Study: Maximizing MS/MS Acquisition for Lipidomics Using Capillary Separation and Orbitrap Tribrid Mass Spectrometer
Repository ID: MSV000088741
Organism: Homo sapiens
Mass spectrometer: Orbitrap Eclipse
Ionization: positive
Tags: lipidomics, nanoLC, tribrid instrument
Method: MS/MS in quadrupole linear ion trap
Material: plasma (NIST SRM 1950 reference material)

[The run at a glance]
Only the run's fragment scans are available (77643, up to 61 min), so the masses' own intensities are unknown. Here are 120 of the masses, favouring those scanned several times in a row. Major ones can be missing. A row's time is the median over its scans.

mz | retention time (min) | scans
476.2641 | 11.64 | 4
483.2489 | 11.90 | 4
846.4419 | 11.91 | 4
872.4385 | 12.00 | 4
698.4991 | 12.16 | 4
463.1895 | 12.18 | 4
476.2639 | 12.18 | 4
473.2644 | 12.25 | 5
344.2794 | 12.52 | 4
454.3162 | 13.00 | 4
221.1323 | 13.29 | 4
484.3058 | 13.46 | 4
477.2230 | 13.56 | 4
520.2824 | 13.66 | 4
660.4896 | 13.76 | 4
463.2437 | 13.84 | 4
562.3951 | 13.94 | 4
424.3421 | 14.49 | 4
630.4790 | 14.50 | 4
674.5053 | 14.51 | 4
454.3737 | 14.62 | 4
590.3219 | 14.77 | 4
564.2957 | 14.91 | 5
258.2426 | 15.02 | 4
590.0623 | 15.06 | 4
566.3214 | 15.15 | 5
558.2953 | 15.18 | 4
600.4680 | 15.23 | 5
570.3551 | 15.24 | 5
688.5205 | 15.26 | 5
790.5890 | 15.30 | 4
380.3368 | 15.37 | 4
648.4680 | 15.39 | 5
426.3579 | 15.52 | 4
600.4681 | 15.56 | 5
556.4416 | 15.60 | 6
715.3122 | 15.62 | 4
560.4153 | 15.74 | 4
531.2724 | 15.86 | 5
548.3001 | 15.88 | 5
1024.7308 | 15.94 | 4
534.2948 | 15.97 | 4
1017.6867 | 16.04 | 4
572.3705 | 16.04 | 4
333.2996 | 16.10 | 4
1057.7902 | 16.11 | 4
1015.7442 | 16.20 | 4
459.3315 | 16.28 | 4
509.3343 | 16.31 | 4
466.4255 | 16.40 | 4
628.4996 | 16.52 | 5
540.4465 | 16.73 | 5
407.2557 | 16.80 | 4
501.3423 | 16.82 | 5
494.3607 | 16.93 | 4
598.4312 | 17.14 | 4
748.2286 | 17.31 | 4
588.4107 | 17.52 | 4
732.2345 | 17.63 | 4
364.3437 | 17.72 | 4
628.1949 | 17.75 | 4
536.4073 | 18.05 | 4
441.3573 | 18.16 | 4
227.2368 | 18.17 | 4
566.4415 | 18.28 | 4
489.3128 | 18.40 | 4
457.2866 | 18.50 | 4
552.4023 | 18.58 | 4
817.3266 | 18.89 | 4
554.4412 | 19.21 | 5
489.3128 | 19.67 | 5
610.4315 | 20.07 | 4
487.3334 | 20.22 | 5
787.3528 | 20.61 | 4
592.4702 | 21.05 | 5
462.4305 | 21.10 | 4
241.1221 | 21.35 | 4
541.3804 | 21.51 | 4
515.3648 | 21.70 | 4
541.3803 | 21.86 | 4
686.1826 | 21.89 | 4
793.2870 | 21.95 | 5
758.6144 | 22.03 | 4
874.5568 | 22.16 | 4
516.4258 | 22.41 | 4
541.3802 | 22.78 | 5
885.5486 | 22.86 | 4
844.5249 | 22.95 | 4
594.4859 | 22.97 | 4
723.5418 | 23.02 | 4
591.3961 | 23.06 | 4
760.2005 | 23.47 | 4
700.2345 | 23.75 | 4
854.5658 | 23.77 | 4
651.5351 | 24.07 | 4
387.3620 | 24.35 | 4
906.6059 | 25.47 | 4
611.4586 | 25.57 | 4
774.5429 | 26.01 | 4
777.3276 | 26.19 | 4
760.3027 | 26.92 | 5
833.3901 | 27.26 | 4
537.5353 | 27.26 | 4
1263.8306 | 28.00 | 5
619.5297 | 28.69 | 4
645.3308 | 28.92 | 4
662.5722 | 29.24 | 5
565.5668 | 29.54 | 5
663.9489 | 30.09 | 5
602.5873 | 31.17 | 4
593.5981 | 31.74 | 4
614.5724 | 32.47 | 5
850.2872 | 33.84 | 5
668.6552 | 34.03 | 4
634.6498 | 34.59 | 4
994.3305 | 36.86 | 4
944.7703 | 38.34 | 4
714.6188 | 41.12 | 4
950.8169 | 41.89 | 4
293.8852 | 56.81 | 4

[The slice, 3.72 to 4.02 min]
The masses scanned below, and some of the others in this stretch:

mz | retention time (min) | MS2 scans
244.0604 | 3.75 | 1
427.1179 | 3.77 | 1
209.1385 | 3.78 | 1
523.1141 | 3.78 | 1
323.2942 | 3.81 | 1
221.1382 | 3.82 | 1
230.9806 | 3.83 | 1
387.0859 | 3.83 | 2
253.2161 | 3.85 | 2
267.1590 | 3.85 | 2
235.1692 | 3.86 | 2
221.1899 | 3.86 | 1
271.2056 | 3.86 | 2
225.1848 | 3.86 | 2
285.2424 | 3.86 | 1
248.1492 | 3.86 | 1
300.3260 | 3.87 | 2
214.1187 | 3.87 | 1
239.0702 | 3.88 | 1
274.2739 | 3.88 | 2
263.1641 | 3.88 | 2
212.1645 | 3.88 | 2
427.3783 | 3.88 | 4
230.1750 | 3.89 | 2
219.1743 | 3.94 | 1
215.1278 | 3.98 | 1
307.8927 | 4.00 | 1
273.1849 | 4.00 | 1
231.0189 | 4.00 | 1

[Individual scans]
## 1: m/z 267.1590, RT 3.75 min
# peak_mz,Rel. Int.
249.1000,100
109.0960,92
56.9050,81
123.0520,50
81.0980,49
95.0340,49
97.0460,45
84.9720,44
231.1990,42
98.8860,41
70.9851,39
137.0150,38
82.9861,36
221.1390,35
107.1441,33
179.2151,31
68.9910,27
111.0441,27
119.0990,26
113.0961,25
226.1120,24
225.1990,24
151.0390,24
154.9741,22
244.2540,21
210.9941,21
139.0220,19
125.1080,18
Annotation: Best ion formula, uncertain: C15H23O4+. Much of the strong signal is not assigned to this ion.

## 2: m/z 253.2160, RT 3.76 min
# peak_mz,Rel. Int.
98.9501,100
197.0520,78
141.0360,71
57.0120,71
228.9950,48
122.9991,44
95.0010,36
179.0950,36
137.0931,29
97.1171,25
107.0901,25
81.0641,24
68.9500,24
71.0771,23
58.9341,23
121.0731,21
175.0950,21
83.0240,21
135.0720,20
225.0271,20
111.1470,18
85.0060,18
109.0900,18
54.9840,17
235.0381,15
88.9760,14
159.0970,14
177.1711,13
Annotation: No formula scored well. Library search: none.

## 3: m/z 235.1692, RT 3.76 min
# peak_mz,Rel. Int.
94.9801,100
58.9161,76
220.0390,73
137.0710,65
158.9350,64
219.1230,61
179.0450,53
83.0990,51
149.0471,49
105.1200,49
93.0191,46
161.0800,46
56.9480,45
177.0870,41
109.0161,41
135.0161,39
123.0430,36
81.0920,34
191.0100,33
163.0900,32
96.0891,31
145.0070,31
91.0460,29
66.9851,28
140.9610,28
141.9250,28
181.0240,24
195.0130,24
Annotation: Best ion formula, uncertain: C15H23O2+. Much of the strong signal is not assigned to this ion.

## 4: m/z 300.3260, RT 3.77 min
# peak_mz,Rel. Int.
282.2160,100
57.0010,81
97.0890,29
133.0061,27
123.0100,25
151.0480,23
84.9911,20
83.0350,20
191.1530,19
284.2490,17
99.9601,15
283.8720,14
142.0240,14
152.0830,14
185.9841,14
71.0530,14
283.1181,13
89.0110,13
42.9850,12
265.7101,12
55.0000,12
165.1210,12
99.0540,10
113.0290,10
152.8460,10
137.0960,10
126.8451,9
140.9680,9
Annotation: No formula scored well. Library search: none.

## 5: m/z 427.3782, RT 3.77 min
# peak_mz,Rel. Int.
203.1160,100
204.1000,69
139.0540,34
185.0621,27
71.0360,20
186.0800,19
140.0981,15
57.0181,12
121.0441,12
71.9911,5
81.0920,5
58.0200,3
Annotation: Best ion formula, uncertain: C26H51O4+. A better scan would help confirm this. Much of the strong signal is not assigned to this ion.

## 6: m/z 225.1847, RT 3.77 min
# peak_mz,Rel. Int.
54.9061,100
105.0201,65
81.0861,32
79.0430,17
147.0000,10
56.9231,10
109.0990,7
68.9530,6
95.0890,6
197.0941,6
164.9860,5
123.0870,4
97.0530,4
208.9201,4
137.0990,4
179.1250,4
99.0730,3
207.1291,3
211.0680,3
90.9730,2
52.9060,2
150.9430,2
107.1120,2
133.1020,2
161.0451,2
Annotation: Ion formula C14H25O2+; adduct and structure open. A better scan would help confirm this.

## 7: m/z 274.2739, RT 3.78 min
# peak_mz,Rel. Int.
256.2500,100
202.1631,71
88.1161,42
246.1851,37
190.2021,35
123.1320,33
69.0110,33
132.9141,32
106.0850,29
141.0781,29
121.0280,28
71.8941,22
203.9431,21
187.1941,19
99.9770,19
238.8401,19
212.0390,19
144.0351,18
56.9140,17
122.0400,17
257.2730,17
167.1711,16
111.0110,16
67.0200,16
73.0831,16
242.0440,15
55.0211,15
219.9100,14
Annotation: Best ion formula, uncertain: C16H36NO2+. Much of the strong signal is not assigned to this ion.

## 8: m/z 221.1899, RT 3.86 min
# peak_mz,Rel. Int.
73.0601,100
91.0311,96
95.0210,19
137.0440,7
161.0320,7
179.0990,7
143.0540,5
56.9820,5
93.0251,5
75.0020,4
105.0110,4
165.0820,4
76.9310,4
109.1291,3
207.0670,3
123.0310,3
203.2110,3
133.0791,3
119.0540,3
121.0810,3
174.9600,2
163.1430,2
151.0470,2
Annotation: Best ion formula, uncertain: C15H25O+. A better scan would help confirm this. Much of the strong signal is not assigned to this ion.

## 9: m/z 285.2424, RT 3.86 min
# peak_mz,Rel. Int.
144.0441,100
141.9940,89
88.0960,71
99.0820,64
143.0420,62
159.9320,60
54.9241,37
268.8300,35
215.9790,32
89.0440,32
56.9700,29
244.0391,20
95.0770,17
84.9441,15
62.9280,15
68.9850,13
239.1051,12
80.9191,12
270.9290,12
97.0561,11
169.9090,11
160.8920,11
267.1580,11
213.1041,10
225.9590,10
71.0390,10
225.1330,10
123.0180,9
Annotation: Best ion formula, uncertain: C17H33O3+. Much of the strong signal is not assigned to this ion.

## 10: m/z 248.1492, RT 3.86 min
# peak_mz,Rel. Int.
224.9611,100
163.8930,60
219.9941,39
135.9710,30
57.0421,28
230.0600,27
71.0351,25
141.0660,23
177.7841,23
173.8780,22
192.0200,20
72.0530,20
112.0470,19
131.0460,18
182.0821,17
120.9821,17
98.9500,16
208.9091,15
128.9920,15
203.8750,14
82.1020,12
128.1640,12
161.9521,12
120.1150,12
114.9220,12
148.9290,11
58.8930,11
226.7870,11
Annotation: Best ion formula, uncertain: C11H22NO5+. Another ion of the same compound would help confirm this. Much of the strong signal is not assigned to this ion.

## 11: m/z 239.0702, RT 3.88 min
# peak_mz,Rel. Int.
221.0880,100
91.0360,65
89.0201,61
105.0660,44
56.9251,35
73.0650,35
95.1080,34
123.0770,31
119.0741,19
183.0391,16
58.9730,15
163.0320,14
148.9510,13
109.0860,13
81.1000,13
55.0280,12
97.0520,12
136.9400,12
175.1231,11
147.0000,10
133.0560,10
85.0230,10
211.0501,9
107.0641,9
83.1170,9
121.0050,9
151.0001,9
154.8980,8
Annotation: No formula scored well. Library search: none.

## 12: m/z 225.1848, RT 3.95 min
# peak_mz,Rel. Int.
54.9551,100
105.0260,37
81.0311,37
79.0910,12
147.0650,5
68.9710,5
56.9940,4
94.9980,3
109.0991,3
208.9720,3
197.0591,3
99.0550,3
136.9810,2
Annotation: Ion formula C14H25O2+; adduct and structure open. A better scan would help confirm this. Much of the strong signal is not assigned to this ion.

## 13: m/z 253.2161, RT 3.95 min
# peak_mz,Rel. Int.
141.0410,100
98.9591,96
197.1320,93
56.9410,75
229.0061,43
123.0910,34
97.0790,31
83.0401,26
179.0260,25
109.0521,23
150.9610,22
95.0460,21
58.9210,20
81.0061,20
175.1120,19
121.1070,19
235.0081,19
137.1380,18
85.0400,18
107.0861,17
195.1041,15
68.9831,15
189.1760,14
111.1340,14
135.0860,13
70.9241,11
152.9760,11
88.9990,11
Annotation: No formula scored well. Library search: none.

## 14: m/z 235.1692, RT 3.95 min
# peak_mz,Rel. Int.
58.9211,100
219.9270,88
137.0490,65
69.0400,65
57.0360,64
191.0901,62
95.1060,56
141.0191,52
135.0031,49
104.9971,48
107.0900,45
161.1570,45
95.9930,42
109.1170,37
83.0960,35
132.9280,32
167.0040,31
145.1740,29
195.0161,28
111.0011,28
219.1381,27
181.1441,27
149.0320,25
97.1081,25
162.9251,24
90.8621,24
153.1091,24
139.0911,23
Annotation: Best ion formula, uncertain: C15H23O2+. Much of the strong signal is not assigned to this ion.

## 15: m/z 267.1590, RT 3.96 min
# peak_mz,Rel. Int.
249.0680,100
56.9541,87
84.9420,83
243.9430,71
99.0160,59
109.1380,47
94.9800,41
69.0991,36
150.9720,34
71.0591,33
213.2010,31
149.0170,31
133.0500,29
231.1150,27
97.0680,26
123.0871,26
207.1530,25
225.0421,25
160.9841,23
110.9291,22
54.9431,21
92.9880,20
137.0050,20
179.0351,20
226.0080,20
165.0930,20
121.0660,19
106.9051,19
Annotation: Best ion formula, uncertain: C15H23O4+. Much of the strong signal is not assigned to this ion.

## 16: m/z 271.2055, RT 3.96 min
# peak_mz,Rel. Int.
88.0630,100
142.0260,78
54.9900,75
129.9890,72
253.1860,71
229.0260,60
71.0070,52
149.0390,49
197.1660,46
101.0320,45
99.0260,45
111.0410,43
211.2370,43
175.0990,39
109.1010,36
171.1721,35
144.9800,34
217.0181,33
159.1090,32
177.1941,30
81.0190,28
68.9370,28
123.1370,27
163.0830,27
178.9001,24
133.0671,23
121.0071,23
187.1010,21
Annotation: No formula scored well. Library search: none.

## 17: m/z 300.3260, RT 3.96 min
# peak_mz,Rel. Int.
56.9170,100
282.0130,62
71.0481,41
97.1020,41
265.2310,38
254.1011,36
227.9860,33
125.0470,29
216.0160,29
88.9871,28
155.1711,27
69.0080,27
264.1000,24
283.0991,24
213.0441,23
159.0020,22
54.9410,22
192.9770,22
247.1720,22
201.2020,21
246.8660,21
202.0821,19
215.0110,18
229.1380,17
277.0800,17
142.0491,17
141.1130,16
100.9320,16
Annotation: No formula scored well. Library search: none.

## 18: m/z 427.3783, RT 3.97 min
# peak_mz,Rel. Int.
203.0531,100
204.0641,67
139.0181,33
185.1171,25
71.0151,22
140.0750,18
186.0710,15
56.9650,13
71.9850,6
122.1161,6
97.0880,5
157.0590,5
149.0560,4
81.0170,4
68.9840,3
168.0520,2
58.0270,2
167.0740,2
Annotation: Ion formula C26H51O4+; adduct and structure open. A better scan would help confirm this. Much of the strong signal is not assigned to this ion.

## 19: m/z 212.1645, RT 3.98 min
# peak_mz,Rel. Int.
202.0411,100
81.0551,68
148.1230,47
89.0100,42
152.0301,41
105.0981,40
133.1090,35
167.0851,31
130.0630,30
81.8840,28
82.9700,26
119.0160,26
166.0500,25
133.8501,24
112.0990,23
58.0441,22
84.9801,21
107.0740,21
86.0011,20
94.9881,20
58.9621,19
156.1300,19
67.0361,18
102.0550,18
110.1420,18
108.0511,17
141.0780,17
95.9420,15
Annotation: Best ion formula, uncertain: C12H22NO2+.

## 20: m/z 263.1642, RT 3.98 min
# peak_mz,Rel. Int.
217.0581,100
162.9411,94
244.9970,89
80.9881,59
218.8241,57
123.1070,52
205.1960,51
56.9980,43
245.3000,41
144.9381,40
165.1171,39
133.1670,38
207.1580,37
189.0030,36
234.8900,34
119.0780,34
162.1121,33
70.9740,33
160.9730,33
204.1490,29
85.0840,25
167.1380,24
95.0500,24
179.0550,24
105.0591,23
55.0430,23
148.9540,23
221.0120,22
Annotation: Best ion formula, uncertain: C16H23O3+. Much of the strong signal is not assigned to this ion.

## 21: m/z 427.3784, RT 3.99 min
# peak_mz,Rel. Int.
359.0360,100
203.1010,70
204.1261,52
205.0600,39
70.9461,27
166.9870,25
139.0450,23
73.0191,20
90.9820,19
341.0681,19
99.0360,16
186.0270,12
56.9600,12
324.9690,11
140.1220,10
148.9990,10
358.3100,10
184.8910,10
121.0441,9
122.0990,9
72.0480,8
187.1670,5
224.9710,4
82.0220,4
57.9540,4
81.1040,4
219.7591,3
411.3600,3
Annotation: Ion formula C26H51O4+; adduct and structure open. A better scan would help confirm this. Much of the strong signal is not assigned to this ion.

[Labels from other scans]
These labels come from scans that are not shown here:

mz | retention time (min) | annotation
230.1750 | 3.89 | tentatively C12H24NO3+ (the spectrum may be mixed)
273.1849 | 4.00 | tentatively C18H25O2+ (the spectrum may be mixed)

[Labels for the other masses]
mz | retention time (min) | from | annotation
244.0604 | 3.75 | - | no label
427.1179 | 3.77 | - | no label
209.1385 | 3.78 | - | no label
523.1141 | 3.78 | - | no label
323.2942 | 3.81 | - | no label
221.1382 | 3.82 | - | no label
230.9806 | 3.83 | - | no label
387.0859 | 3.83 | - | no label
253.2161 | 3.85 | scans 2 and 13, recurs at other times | no label (perhaps background, or a peak's tail)
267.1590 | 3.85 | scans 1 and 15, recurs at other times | tentatively C15H23O4+ (the spectrum may be mixed) (perhaps background, or a peak's tail)
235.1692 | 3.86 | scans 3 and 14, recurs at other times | tentatively C15H23O2+ (the spectrum may be mixed) (perhaps background, or a peak's tail)
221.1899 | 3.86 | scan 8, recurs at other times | tentatively C15H25O+ (the spectrum may be mixed) (perhaps background, or a peak's tail)
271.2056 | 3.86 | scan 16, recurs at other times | no label (perhaps background, or a peak's tail)
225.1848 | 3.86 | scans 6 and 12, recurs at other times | probably C14H25O2+ (perhaps background, or a peak's tail)
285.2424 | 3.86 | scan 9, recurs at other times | tentatively C17H33O3+ (the spectrum may be mixed) (perhaps background, or a peak's tail)
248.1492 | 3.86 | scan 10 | tentatively C11H22NO5+ (the spectrum may be mixed)
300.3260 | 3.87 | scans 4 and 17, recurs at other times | no label (perhaps background, or a peak's tail)
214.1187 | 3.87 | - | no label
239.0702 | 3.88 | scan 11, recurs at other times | no label (perhaps background, or a peak's tail)
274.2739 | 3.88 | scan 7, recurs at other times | tentatively C16H36NO2+ (the spectrum may be mixed) (perhaps background, or a peak's tail)
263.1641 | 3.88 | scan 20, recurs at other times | tentatively C16H23O3+ (the spectrum may be mixed) (perhaps background, or a peak's tail)
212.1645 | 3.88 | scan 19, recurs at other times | tentatively C12H22NO2+ (perhaps background, or a peak's tail)
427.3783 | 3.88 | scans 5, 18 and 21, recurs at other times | tentatively C26H51O4+ (the spectrum may be mixed) (perhaps background, or a peak's tail)
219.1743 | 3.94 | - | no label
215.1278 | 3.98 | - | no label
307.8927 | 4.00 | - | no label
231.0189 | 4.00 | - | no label